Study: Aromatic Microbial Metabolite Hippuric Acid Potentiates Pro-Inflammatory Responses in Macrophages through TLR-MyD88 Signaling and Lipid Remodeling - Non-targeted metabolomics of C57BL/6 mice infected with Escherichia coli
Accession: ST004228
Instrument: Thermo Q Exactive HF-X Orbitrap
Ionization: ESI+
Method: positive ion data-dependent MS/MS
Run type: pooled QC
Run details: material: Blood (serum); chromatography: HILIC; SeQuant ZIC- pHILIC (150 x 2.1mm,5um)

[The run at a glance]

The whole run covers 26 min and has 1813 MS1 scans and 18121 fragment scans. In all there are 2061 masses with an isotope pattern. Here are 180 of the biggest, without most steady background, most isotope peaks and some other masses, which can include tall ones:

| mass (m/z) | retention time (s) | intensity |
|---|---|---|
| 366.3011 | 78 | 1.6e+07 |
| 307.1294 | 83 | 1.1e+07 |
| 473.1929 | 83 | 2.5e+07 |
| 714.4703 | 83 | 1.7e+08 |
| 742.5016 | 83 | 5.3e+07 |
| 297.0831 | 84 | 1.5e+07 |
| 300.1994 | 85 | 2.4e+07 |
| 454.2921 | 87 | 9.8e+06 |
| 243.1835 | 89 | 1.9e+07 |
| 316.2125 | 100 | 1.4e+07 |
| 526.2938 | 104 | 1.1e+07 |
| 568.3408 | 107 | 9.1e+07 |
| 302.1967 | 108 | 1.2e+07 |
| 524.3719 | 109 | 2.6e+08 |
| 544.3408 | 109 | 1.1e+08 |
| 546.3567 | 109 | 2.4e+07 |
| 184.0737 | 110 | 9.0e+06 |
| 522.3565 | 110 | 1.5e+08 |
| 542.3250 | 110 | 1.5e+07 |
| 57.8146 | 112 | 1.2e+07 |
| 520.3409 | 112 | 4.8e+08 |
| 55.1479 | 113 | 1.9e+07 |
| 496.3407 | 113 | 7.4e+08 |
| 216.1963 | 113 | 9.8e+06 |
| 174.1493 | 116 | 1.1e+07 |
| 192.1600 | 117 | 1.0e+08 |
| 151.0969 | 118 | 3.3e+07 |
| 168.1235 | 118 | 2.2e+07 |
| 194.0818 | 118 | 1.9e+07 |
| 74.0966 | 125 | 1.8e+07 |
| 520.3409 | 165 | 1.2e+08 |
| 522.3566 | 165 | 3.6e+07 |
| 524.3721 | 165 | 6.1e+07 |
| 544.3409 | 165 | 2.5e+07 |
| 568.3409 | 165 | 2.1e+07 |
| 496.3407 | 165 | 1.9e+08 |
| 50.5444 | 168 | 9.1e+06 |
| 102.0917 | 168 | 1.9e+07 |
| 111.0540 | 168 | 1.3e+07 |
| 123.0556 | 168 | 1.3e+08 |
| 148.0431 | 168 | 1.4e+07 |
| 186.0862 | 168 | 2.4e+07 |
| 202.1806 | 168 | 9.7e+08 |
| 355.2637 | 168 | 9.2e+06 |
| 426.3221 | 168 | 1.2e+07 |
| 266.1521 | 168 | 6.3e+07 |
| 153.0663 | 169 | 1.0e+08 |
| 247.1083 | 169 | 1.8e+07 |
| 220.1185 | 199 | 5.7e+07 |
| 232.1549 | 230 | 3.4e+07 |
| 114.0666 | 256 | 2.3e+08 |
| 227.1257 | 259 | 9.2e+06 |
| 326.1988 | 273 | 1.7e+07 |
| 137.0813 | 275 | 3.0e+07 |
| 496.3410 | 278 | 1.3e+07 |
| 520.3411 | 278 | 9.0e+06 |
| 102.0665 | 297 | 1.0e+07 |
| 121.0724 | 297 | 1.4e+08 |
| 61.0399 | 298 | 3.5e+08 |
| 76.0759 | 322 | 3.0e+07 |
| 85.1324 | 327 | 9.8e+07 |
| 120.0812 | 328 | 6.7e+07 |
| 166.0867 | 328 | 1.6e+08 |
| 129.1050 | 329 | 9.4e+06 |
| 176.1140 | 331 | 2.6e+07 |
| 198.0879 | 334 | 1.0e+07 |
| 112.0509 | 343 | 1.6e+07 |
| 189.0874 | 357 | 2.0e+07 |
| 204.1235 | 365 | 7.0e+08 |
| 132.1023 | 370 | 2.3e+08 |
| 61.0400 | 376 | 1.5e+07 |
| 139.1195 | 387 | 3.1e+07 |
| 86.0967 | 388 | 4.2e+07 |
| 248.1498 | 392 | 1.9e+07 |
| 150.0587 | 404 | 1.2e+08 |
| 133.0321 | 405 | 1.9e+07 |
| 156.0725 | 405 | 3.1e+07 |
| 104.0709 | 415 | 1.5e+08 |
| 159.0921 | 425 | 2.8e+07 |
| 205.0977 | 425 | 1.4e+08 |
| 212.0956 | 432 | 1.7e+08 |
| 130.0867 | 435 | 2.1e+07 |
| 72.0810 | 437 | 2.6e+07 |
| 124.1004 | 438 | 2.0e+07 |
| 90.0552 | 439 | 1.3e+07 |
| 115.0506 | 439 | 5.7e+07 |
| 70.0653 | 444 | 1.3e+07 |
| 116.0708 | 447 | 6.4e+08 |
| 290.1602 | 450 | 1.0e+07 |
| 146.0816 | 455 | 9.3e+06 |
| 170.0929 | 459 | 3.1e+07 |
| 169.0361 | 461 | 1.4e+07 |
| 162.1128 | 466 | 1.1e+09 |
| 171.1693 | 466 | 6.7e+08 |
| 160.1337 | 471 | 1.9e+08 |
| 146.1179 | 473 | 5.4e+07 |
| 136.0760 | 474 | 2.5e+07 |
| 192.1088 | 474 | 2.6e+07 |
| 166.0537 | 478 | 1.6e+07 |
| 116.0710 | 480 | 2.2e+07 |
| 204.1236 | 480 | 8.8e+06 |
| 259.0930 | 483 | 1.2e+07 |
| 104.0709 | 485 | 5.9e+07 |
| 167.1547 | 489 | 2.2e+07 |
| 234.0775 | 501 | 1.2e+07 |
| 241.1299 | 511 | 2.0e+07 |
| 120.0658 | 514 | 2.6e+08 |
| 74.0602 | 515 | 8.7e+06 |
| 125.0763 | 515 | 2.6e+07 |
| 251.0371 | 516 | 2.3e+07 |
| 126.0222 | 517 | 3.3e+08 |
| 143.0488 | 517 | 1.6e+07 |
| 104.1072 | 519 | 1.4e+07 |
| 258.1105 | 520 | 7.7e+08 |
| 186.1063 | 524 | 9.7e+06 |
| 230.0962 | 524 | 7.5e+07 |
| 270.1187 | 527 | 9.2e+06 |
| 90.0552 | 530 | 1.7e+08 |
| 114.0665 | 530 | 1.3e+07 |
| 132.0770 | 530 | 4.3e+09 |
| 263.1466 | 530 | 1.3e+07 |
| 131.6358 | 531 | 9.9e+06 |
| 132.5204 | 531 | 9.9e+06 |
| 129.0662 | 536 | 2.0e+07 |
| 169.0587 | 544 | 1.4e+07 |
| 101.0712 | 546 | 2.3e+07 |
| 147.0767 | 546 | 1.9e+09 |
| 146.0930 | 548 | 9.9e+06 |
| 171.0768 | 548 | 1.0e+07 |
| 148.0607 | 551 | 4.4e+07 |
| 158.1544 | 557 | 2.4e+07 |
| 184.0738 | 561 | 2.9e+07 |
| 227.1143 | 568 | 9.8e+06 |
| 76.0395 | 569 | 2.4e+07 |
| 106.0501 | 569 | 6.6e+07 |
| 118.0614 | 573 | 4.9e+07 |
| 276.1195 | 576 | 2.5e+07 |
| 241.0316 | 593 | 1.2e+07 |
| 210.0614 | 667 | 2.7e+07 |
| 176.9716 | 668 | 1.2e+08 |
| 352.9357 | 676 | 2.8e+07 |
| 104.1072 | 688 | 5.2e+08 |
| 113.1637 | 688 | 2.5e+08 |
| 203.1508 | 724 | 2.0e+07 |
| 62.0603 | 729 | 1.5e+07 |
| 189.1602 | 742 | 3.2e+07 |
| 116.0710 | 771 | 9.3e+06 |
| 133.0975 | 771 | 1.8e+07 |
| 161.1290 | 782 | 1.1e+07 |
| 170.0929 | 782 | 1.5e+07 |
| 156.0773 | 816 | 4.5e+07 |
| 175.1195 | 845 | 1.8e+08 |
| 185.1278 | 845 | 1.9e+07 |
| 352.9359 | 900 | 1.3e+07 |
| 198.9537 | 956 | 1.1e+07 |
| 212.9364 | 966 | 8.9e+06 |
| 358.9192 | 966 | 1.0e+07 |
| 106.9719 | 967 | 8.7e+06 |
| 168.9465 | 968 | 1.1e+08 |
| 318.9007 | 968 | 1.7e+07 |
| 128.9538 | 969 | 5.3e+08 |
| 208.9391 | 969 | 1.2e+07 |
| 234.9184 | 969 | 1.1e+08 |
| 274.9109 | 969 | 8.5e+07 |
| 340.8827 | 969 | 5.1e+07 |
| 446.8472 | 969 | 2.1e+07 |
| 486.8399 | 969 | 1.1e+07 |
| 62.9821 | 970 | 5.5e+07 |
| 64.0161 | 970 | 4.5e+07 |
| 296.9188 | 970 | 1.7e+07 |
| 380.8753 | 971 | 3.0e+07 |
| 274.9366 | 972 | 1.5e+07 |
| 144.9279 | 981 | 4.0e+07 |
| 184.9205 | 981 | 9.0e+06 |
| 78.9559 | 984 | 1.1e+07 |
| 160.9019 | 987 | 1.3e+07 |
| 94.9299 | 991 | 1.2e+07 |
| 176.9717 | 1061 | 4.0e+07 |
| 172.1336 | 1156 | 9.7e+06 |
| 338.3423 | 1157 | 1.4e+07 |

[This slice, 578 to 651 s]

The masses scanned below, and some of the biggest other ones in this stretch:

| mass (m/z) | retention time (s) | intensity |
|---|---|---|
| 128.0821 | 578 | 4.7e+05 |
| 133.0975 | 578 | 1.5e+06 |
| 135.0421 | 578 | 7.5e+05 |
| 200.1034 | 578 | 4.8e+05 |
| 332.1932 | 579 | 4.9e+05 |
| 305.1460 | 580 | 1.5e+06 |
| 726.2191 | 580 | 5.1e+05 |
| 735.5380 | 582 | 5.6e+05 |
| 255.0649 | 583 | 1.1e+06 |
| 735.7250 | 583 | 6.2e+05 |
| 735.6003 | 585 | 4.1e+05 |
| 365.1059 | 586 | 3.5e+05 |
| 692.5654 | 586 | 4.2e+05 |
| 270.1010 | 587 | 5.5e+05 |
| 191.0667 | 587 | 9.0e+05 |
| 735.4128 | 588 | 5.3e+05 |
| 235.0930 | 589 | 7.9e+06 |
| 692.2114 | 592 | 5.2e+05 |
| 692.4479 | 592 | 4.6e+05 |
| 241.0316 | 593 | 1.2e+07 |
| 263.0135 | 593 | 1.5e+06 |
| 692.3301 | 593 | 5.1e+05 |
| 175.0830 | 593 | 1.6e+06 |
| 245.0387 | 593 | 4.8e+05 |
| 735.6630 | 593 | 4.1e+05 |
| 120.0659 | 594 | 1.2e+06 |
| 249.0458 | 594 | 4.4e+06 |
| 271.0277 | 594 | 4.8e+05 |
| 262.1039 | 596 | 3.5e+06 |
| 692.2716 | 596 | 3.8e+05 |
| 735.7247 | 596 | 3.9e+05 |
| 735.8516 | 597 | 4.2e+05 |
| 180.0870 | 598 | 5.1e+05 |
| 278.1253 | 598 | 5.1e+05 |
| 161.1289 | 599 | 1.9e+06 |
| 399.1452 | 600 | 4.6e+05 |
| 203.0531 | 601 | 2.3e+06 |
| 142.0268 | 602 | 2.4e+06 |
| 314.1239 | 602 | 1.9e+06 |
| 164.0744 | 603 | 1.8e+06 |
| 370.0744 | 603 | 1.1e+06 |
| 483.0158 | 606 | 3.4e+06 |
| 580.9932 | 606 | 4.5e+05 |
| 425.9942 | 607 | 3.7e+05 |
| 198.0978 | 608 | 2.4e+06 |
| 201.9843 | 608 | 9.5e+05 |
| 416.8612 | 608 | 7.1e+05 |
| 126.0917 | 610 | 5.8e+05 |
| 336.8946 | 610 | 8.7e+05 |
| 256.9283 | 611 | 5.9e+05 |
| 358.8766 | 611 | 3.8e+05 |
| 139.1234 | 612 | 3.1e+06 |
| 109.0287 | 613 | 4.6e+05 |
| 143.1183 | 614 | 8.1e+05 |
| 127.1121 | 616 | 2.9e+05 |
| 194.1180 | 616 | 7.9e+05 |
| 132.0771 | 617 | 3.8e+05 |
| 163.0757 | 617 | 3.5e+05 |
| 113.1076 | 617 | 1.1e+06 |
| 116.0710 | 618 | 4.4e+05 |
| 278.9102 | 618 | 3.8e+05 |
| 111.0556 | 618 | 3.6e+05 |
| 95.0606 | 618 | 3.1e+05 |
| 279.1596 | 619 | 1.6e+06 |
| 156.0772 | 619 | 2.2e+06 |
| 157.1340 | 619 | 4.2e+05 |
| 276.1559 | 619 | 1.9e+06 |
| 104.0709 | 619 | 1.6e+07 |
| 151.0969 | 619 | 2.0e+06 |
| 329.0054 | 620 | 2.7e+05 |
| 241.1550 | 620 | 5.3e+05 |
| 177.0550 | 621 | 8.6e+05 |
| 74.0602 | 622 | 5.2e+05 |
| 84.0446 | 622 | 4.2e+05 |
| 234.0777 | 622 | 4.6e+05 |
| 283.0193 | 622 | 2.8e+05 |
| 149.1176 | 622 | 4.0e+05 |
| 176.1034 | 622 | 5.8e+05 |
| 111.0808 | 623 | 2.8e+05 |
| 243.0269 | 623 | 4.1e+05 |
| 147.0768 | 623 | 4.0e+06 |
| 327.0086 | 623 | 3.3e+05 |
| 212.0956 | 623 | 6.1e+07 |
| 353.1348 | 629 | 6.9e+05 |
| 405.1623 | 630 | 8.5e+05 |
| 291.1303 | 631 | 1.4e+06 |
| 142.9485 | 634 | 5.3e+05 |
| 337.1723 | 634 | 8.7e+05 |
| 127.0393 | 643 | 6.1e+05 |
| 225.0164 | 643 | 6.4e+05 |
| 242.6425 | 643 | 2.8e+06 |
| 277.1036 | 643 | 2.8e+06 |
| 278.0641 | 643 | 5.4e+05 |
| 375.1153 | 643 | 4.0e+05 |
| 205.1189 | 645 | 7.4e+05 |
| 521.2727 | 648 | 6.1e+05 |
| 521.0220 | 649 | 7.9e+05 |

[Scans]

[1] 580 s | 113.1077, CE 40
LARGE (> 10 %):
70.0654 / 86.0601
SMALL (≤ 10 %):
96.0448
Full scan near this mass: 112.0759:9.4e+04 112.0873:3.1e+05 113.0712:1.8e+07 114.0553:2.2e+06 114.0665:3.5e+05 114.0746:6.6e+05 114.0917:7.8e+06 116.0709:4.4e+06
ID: The ion is C6H13N2+.
Annotated peaks: 70.0654: C4H8N+ (loss of C2H5N)

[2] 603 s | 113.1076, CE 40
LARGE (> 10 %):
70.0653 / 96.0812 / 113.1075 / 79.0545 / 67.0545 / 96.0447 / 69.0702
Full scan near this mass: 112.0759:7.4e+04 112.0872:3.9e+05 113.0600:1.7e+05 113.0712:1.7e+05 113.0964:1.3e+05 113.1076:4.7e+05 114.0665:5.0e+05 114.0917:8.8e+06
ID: C6H13N2+; most likely C6H12N2 as [M+H]+. No structure assigned. The spectrum may be mixed.
Annotated peaks: 67.0545: C5H7+ (loss of CH6N2); 69.0702: C5H9+ (loss of CH4N2); 70.0653: C4H8N+ (loss of C2H5N); 96.0812: C6H10N+ (loss of NH3); 113.1075: precursor

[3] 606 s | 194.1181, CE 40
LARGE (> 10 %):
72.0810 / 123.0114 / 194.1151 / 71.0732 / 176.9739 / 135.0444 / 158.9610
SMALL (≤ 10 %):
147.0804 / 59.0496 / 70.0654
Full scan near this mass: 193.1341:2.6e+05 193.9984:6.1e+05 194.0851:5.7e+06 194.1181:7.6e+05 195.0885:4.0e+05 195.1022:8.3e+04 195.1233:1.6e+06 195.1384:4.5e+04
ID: Fragments with one fitting formula: 72.0810 C4H10N+, 59.0496 C3H7O+. The spectrum may be mixed.

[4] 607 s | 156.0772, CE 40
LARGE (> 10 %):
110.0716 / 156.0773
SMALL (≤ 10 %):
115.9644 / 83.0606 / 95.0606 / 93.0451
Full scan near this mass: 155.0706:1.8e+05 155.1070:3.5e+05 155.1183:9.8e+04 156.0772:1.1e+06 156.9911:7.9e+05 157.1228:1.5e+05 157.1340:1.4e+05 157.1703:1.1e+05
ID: [M+H]+ of histidine (C6H9N3O2); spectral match. NC(Cc1cnc[nH]1)C(=O)O.
Annotated peaks: 83.0606: C4H7N2+ (piece *Cc1cnc[nH]1); 93.0451: C5H5N2+ (loss of CH5NO2); 95.0606: C5H7N2+ (loss of CH3NO2); 110.0716: C5H8N3+ histidine immonium; 156.0773: precursor

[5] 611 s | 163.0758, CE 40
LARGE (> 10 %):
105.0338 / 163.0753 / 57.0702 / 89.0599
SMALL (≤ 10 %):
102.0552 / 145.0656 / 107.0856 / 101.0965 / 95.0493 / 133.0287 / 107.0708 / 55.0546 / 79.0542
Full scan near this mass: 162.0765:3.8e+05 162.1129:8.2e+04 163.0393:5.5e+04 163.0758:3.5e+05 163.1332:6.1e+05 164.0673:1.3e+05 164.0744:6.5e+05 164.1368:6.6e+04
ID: Tentatively Allyl benzoate, C=CCOC(=O)c1ccccc1 (C10H10O2, [M+H]+). Likely class: Benzene and substituted derivatives. The spectrum may be mixed.
Annotated peaks: 95.0493: C6H7O+ (loss of C4H4O); 105.0338: C7H5O+ (loss of C3H6O); 107.0856: C8H11+ (loss of C2O2); 133.0287: C8H5O2+ (loss of C2H6); 145.0656: C10H9O+ (loss of H2O); 163.0753: precursor
Ranked candidates for C10H10O2 [M+H]+: Allyl benzoate, C=CCOC(=O)c1ccccc1: 53%; Benzoylacetone, CC(=O)CC(=O)c1ccccc1: 20%; cyclopropyl benzoate, O=C(OC1CC1)c1ccccc1: 5%; something else: 22%

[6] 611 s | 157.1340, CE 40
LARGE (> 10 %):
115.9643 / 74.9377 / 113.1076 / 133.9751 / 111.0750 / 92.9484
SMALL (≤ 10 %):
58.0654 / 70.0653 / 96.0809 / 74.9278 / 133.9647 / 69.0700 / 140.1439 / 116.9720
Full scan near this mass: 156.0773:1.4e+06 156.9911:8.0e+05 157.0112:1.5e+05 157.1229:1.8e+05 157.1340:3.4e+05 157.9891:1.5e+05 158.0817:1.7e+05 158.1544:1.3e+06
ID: C8H17N2O+; most likely C8H16N2O as [M+H]+. No structure assigned. Some main peaks are unassigned, so the spectrum may be mixed. The spectrum may be mixed.

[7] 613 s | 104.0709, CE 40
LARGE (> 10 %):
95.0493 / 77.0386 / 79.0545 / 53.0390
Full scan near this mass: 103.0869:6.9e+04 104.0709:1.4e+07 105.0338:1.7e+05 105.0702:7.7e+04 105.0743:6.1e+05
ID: Ion formula probably C4H10NO2+. Some main peaks are unassigned, so the spectrum may be mixed.

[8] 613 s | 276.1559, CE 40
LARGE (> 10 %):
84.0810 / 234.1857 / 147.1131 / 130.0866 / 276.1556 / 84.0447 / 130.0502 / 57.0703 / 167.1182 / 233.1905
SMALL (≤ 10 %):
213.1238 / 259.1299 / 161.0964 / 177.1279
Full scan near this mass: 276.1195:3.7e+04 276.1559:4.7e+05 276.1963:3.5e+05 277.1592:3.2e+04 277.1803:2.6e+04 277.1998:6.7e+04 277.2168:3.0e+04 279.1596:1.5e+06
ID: [M+H]+ of C11H21N3O5; probably NC(CCCCNC(=O)CCC(N)C(=O)O)C(=O)O or a near isomer.
Annotated peaks: 57.0703: C4H9+; 84.0447: C4H6NO+; 84.0810: C5H10N+; 130.0502: C5H8NO3+; 130.0866: C6H12NO2+; 147.1131: C6H15N2O2+; 167.1182: C9H15N2O+; 213.1238: C10H17N2O3+ (loss of CH5NO2); 259.1299: C11H19N2O5+ (loss of NH3); 276.1556: precursor

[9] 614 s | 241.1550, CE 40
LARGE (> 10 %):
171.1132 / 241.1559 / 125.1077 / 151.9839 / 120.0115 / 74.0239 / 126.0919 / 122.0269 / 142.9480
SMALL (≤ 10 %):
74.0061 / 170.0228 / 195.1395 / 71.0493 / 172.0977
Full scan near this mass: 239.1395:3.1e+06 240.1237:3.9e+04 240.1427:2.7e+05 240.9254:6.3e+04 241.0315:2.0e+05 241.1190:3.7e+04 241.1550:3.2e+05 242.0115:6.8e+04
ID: Ion formula probably C12H21N2O3+. The spectrum may be mixed.
Annotated peaks: 71.0493: C4H7O+; 74.0239: C2H4NO2+; 125.1077: C7H13N2+; 126.0919: C7H12NO+; 171.1132: C8H15N2O2+ (loss of C4H6O); 241.1559: precursor

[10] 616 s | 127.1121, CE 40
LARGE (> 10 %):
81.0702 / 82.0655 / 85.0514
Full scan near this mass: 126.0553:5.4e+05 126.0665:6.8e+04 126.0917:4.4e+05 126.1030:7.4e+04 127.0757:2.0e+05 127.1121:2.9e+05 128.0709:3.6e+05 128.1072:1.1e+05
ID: The ion is C8H15O+. The spectrum may be mixed.

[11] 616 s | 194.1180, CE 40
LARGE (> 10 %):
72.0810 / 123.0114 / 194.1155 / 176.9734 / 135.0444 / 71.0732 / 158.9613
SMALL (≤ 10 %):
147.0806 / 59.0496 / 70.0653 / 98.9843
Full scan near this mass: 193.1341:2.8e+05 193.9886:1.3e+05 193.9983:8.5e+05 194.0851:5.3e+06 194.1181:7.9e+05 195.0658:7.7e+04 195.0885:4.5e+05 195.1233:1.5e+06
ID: Fragments with one fitting formula: 72.0810 C4H10N+. The spectrum may be mixed.

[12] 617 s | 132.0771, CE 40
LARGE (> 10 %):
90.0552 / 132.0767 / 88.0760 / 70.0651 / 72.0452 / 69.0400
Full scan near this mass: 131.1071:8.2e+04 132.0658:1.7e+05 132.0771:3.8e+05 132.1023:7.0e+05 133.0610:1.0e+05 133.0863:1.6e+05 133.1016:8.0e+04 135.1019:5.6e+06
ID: C4H10N3O2+; most likely C4H9N3O2 as [M+H]+. No structure assigned. Likely class: Carboxylic acids and derivatives. The spectrum may be mixed.
Annotated peaks: 72.0452: C3H6NO+ (loss of CH4N2O); 90.0552: C3H8NO2+ (loss of CH2N2); 132.0767: precursor
Ranked candidates for C4H9N3O2 [M+H]+: Creatine, CN(CC(=O)O)C(=N)N: 48%; 3-Guanidinopropionic acid, NC(N)=NCCC(=O)O: 10%; 2-carbamimidamidopropanoic acid, CC(NC(=N)N)C(=O)O: 6%; something else: 36%

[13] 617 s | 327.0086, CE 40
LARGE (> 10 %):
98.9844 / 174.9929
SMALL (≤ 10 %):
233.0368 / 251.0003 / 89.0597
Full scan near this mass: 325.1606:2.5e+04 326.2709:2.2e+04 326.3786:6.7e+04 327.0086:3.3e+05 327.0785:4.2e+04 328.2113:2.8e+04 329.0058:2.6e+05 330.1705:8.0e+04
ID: Ion formula probably C9H19Cl3O4P+. Likely class: Organic phosphoric acids and derivatives.

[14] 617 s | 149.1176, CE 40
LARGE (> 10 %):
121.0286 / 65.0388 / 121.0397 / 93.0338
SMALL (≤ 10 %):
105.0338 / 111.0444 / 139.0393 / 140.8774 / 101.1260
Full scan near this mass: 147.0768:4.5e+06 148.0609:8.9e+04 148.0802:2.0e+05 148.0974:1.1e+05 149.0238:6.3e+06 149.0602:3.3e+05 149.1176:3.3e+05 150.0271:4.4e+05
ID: Ion formula probably C7H17O3+. The spectrum may be mixed.

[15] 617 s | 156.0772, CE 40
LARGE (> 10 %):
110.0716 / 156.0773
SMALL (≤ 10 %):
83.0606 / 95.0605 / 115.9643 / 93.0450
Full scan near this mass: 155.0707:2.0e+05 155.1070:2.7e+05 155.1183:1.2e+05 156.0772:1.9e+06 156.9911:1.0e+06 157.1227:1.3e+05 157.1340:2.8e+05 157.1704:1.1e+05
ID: Putatively histidine (C6H9N3O2, [M+H]+): NC(Cc1cnc[nH]1)C(=O)O.
Annotated peaks: 83.0606: C4H7N2+ (piece *Cc1cnc[nH]1); 93.0450: C5H5N2+ (loss of CH5NO2); 95.0605: C5H7N2+ (loss of CH3NO2); 110.0716: C5H8N3+ histidine immonium; 156.0773: precursor

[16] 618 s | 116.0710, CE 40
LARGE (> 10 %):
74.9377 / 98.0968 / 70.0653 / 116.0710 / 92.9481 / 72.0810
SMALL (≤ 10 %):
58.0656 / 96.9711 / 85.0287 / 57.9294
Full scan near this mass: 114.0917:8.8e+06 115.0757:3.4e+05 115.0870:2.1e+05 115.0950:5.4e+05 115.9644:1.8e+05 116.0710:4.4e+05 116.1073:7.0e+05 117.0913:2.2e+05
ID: The ion is C5H10NO2+. The spectrum may be mixed.

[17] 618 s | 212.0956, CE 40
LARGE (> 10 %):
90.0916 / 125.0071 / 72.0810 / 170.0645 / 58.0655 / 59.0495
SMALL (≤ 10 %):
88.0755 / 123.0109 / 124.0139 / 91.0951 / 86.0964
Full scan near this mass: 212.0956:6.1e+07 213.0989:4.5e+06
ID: C7H18NO4S+; most likely C7H17NO4S as [M+H]+. No structure assigned. Likely class: Organic sulfonic acids and derivatives.
Annotated peaks: 58.0655: C3H8N+; 59.0495: C3H7O+; 72.0810: C4H10N+; 88.0755: C4H10NO+; 90.0916: C4H12NO+; 123.0109: C3H7O3S+ (loss of C4H11NO)
Ranked candidates for C7H17NO4S [M+H]+: C[N+](C)(CCO)CCCS(=O)(=O)[O-]: 36%; CCN(CCO)CCCS(=O)(=O)O (in silico): 4%; something else: 60%

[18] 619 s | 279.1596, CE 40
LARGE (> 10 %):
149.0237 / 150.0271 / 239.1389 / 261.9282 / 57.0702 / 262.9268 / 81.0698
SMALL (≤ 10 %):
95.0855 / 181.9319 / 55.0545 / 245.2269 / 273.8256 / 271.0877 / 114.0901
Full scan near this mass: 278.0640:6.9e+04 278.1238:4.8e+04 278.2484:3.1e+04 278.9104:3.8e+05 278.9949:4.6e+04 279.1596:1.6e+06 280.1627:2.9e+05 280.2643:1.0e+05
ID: C16H23O4+; most likely C16H22O4 as [M+H]+. No structure assigned. Some main peaks are unassigned, so the spectrum may be mixed.

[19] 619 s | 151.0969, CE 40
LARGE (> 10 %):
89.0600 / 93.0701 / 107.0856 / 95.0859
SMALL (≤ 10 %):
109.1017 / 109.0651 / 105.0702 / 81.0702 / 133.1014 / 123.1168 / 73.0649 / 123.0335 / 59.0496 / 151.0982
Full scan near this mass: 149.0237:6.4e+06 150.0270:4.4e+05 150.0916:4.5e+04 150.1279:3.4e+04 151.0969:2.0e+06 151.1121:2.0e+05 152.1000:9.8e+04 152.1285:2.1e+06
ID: [M+H]+ of C6H14O4; a weak lead is Triethylene glycol, OCCOCCOCCO or something close to it. Likely class: Organooxygen compounds.
Annotated peaks: 59.0496: C3H7O+ (loss of C3H8O3); 73.0649: C4H9O+ (loss of C2H6O3); 89.0600: C4H9O2+ (loss of C2H6O2); 151.0982: precursor
Ranked candidates for C6H14O4 [M+H]+: Triethylene glycol, OCCOCCOCCO: 46%; something else: 54%

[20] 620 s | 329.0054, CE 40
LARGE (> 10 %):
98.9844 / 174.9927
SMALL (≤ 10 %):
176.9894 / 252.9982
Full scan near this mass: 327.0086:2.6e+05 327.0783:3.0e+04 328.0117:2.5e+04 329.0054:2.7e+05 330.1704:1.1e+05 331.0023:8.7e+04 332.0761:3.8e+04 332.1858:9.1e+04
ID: Ion formula probably C9H19Cl3O4P+. The selected precursor is its M+2 isotope peak.

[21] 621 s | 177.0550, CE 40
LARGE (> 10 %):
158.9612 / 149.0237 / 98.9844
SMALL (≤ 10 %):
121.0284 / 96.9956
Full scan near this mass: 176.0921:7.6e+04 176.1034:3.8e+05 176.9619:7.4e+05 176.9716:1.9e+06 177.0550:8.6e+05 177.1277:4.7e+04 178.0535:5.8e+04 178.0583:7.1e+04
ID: Reads as calcium adduct ion (CaC4H13N2O3+). The spectrum may be mixed.

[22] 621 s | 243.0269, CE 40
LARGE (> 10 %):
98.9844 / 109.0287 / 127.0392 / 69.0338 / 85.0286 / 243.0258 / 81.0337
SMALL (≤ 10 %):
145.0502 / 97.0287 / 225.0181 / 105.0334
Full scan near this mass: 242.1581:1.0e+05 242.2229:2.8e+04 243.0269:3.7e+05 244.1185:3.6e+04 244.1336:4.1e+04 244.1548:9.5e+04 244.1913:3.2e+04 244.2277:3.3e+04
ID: The ion is C6H12O8P+. Likely class: Organooxygen compounds.
Annotated peaks: 69.0338: C4H5O+; 81.0337: C5H5O+; 85.0286: C4H5O2+; 97.0287: C5H5O2+; 98.9844: H4O4P+; 109.0287: C6H5O2+; 127.0392: C6H7O3+; 145.0502: C6H9O4+ (loss of H3PO4); 243.0258: precursor

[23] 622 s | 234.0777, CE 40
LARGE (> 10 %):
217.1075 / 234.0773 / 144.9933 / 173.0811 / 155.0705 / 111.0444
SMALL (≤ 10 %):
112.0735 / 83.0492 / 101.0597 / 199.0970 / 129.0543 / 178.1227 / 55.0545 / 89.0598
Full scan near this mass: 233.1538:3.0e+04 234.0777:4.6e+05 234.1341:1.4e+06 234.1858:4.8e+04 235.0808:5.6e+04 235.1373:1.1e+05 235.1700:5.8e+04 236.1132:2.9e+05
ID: Ion formula probably C7H17NNaO4S+. The spectrum may be mixed.

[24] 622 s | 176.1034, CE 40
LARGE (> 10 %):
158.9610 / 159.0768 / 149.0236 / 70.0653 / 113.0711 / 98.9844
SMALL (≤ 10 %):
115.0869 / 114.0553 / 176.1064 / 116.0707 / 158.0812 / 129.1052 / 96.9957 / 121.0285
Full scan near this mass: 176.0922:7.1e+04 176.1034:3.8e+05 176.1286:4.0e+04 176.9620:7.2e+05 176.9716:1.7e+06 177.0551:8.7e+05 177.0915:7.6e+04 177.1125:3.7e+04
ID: Likely Citrulline, NC(=O)NCCCC(N)C(=O)O (C6H13N3O3, [M+H]+). Some main peaks are unassigned, so the spectrum may be mixed.

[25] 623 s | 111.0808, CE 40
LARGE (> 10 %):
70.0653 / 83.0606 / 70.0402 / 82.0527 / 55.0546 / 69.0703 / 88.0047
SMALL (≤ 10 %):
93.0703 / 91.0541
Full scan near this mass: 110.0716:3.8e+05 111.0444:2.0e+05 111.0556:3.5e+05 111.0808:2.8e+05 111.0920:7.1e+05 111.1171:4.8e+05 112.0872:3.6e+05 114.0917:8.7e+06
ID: Fragments with one fitting formula: 93.0703 C7H9+, 83.0606 C4H7N2+, 70.0653 C4H8N+, 70.0402 C2H4N3+, 69.0703 C5H9+, 55.0546 C4H7+. Often a marker: 70.0653 (proline immonium); isomers are possible. The spectrum may be mixed.

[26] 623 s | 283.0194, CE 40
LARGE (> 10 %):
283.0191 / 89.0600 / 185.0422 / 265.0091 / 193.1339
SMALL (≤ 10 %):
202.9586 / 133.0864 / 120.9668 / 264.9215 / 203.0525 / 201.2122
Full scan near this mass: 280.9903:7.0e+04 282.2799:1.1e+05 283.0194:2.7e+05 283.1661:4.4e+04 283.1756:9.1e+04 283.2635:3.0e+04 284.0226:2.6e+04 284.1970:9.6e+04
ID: C6H13NaO9P+; most likely C6H13O9P as [M+Na]+. No structure assigned.
Annotated peaks: 89.0600: C4H9O2+; 185.0422: C6H10NaO5+ (loss of H3PO4); 202.9586: C2H4O9P+ (loss of C4H9Na); 203.0525: C6H12NaO6+ (loss of HPO3); 265.0091: C6H11NaO8P+ (loss of H2O); 283.0191: precursor
Ranked candidates for C6H13O9P [M+Na]+: glucopyranose 3-phosphate, O=P(O)(O)OC1C(O)C(O)OC(CO)C1O: 5%; Glucose 6-phosphate, O=P(O)(O)OCC1OC(O)C(O)C(O)C1O: 4%; O=P(O)(O)OC1C(O)OC(CO)C(O)C1O: 3%; something else: 88%

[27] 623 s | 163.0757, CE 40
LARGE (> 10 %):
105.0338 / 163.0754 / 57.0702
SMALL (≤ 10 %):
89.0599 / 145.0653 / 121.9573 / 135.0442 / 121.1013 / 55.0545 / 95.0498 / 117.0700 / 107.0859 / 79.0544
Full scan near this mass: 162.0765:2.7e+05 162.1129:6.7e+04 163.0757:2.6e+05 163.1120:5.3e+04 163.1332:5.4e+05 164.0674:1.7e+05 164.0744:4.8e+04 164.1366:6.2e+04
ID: The ion is C10H11O2+.
Annotated peaks: 55.0545: C4H7+; 95.0498: C6H7O+ (loss of C4H4O); 105.0338: C7H5O+ (loss of C3H6O); 117.0700: C9H9+ (loss of CH2O2); 135.0442: C8H7O2+ (loss of C2H4); 145.0653: C10H9O+ (loss of H2O); 163.0754: precursor
Ranked candidates for C10H10O2 [M+H]+: Benzoylacetone, CC(=O)CC(=O)c1ccccc1: 48%; Allyl benzoate, C=CCOC(=O)c1ccccc1: 10%; something else: 42%

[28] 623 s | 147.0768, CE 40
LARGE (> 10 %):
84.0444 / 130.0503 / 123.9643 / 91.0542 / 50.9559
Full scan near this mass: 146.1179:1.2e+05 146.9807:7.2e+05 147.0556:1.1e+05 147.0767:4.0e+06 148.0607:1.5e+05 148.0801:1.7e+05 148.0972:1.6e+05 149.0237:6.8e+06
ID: Likely Glutamine, NC(=O)CCC(N)C(=O)O (C5H10N2O3, [M+H]+).
Annotated peaks: 84.0444: C4H6NO+ (loss of CH5NO2); 130.0503: C5H8NO3+ (loss of NH3)
Ranked candidates for C5H10N2O3 [M+H]+: Glutamine, NC(=O)CCC(N)C(=O)O: 77%; something else: 23%

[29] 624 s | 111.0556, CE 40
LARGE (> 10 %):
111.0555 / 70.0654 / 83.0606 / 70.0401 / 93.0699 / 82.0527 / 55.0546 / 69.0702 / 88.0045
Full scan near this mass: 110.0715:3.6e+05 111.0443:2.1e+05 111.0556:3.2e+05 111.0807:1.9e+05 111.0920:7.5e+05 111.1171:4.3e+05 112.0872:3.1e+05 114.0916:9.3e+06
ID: C5H7N2O+; most likely C5H6N2O as [M+H]+. No structure assigned. The spectrum may be mixed.

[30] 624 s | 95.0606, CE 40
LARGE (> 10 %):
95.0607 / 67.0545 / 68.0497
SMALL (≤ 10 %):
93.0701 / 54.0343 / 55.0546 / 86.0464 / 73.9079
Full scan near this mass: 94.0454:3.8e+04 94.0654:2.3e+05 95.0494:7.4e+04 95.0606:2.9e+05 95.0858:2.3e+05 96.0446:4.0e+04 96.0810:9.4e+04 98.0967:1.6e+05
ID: C5H7N2+; most likely C5H6N2 as [M+H]+. No structure assigned. The spectrum may be mixed.

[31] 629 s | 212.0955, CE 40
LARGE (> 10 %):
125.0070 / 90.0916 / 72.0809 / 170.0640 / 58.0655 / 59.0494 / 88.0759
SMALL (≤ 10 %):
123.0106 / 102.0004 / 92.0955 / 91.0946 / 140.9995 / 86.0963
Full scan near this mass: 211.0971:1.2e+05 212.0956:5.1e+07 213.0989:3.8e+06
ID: C7H18NO4S+; most likely C7H17NO4S as [M+H]+. No structure assigned. Likely class: Organic sulfonic acids and derivatives.
Annotated peaks: 58.0655: C3H8N+; 59.0494: C3H7O+; 72.0809: C4H10N+; 88.0759: C4H10NO+; 90.0916: C4H12NO+; 102.0004: C3H4NOS+; 123.0106: C3H7O3S+ (loss of C4H11NO)
Ranked candidates for C7H17NO4S [M+H]+: C[N+](C)(CCO)CCCS(=O)(=O)[O-]: 36%; CCN(CCO)CCCS(=O)(=O)O (in silico): 4%; something else: 60%

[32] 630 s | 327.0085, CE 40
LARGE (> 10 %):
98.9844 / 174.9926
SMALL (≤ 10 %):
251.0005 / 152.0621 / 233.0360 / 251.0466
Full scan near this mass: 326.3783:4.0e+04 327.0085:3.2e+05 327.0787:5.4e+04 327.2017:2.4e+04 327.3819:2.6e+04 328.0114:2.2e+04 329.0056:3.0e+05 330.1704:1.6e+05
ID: Ion formula probably C9H19Cl3O4P+. Likely class: Organic phosphoric acids and derivatives.

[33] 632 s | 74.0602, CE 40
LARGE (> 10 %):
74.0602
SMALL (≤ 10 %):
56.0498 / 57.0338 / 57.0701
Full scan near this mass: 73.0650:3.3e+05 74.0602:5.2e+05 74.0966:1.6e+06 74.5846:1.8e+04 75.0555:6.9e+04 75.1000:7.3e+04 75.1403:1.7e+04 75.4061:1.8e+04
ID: C3H8NO+; most likely C3H7NO as [M+H]+. No structure assigned. The spectrum may be mixed.
Annotated peaks: 56.0498: C3H6N+ (loss of H2O); 57.0338: C3H5O+ (loss of NH3); 74.0602: precursor
Ranked candidates for C3H7NO [M+H]+: Aminoacetone, CC(=O)CN: 18%; something else: 82%

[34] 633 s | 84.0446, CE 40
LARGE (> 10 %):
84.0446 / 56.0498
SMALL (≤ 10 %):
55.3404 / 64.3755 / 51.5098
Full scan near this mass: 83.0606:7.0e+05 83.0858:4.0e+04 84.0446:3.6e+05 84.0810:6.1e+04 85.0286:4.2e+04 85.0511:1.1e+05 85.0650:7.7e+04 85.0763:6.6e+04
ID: C4H6NO+; most likely C4H5NO as [M+H]+. No structure assigned. This scan alone may not settle the call.
Annotated peaks: 56.0498: C3H6N+ (loss of CO); 84.0446: precursor

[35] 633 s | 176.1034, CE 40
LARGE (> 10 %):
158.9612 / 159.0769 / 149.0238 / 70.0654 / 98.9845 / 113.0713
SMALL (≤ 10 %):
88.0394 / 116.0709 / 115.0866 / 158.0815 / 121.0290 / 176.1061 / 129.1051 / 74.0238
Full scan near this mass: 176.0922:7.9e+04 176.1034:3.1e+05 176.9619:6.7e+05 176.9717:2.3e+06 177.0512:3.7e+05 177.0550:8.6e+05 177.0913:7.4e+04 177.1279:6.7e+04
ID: Likely Citrulline, NC(=O)NCCCC(N)C(=O)O (C6H13N3O3, [M+H]+). Some main peaks are unassigned, so the spectrum may be mixed.

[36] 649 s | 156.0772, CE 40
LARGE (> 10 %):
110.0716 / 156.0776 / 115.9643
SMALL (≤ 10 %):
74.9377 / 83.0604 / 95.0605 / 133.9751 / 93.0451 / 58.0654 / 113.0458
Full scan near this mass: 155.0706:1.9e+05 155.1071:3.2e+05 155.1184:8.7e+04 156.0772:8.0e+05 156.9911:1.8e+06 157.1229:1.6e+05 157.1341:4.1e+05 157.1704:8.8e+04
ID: [M+H]+ of C6H9N3O2. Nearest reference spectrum histidine, NC(Cc1cnc[nH]1)C(=O)O; the fit is partial, so an isomer is as likely.
Annotated peaks: 83.0604: C4H7N2+ (loss of C2H3NO2); 93.0451: C5H5N2+ (loss of CH5NO2); 95.0605: C5H7N2+ (loss of CH3NO2); 110.0716: C5H8N3+ (loss of CH2O2); 156.0776: precursor

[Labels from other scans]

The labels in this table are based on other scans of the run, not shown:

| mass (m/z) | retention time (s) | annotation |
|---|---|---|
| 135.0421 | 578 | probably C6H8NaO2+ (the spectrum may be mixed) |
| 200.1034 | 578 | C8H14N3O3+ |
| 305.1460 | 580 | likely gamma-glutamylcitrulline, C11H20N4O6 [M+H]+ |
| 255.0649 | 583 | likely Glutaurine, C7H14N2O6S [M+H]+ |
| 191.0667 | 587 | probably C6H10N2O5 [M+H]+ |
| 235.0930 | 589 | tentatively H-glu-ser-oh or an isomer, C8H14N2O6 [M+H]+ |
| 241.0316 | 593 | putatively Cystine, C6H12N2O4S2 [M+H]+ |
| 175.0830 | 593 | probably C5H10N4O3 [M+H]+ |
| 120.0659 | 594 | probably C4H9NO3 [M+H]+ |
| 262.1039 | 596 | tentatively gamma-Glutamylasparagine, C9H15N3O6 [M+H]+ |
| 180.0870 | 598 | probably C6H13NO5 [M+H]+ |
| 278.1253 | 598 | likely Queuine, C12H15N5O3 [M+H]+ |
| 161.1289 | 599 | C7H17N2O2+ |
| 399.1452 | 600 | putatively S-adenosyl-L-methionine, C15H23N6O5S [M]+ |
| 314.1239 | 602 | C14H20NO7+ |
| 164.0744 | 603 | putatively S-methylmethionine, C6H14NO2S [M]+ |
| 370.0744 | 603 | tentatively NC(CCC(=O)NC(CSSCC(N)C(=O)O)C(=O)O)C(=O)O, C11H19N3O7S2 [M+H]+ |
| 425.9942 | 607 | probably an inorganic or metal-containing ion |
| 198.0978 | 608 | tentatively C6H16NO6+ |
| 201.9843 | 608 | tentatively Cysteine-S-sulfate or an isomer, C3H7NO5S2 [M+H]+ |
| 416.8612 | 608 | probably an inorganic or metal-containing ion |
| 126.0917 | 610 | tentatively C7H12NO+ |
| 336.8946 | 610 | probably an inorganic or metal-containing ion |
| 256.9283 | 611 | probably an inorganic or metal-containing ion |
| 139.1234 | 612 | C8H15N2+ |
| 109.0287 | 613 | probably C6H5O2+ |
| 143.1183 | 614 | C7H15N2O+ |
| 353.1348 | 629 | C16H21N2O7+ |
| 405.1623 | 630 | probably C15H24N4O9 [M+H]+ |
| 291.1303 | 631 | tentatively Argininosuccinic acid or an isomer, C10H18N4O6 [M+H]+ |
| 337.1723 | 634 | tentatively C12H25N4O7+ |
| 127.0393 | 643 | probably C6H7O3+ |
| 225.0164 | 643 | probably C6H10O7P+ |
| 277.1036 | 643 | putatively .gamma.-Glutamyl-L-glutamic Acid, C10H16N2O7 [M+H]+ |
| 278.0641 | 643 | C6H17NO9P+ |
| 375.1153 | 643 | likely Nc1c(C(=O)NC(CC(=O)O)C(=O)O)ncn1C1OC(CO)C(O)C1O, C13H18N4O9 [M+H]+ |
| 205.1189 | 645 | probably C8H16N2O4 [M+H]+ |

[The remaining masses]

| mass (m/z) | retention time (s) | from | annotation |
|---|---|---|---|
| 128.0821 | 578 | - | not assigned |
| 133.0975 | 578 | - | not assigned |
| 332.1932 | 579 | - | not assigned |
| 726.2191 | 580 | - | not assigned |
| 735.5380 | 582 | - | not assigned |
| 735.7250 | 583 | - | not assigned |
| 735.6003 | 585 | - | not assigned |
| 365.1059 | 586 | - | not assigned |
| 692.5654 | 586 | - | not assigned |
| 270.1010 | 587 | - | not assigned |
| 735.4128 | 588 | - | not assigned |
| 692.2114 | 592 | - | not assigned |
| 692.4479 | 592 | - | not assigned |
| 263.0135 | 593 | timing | probably [M+Na]+ of the molecule that gives 241.0316 (putatively Cystine) |
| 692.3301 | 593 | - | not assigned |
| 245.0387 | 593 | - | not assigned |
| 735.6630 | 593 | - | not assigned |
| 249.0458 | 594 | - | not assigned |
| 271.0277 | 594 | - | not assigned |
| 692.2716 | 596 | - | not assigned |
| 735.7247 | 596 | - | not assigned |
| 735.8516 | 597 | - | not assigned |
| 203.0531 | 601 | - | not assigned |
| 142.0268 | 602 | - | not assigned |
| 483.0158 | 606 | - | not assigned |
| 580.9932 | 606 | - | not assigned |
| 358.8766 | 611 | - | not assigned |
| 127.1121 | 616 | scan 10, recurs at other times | probably C8H15O+ (the spectrum may be mixed) (perhaps background, or a peak's tail) |
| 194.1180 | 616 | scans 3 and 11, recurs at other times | not assigned (perhaps background, or a peak's tail) |
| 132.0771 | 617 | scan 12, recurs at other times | probably C4H9N3O2 [M+H]+ (the spectrum may be mixed) (perhaps background, or a peak's tail) |
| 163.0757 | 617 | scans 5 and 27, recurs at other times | tentatively Allyl benzoate, C10H10O2 [M+H]+ (the spectrum may be mixed) (perhaps background, or a peak's tail) |
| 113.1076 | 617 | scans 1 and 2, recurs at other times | probably C6H12N2 [M+H]+ (the spectrum may be mixed) (perhaps background, or a peak's tail) |
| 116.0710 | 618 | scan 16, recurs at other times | probably C5H10NO2+ (the spectrum may be mixed) (perhaps background, or a peak's tail) |
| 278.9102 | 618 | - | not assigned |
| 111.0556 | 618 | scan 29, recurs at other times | probably C5H6N2O [M+H]+ (the spectrum may be mixed) (perhaps background, or a peak's tail) |
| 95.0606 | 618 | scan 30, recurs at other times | probably C5H6N2 [M+H]+ (the spectrum may be mixed) (perhaps background, or a peak's tail) |
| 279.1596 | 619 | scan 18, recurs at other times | probably C16H22O4 [M+H]+ (the spectrum may be mixed) (perhaps background, or a peak's tail) |
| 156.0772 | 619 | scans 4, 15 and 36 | putatively histidine, C6H9N3O2 [M+H]+ |
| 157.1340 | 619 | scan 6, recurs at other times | probably C8H16N2O [M+H]+ (the spectrum may be mixed) (perhaps background, or a peak's tail) |
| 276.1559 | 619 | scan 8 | likely NC(CCCCNC(=O)CCC(N)C(=O)O)C(=O)O or an isomer, C11H21N3O5 [M+H]+ |
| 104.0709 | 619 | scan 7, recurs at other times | tentatively C4H10NO2+ (the spectrum may be mixed) (perhaps background, or a peak's tail) |
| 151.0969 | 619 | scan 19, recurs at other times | tentatively Triethylene glycol or an isomer, C6H14O4 [M+H]+, usually a lab contaminant (perhaps background, or a peak's tail) |
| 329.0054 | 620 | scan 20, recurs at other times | perhaps an isotope peak of C9H19Cl3O4P+ (perhaps background, or a peak's tail) |
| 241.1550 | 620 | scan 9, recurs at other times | tentatively C12H21N2O3+ (the spectrum may be mixed) (perhaps background, or a peak's tail) |
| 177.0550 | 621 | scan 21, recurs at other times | probably a calcium adduct ion (perhaps background, or a peak's tail) |
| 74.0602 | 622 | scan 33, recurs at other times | probably C3H7NO [M+H]+ (the spectrum may be mixed) (perhaps background, or a peak's tail) |
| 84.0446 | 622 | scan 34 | probably C4H5NO [M+H]+ |
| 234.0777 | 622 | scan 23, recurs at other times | tentatively C7H17NNaO4S+ (the spectrum may be mixed) (perhaps background, or a peak's tail) |
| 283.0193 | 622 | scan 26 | probably C6H13O9P [M+Na]+ |
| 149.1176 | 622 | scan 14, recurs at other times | tentatively C7H17O3+ (the spectrum may be mixed) (perhaps background, or a peak's tail) |
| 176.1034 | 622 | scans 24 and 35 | likely Citrulline, C6H13N3O3 [M+H]+ (the spectrum may be mixed) |
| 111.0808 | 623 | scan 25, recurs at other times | not assigned (perhaps background, or a peak's tail) |
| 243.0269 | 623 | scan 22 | C6H12O8P+ |
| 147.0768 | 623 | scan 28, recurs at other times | likely Glutamine, C5H10N2O3 [M+H]+ (perhaps background, or a peak's tail) |
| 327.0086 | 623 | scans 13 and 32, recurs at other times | tentatively C9H19Cl3O4P+ (perhaps background, or a peak's tail) |
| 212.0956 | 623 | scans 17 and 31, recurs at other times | probably C7H17NO4S [M+H]+ (perhaps background, or a peak's tail) |
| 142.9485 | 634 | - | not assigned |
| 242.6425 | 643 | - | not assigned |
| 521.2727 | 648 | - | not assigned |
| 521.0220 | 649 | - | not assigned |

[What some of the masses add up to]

- At 593 s, 2 masses probably come from one molecule, putatively Cystine (C6H12N2O4S2): 241.0316 [M+H]+ and 263.0135 [M+Na]+.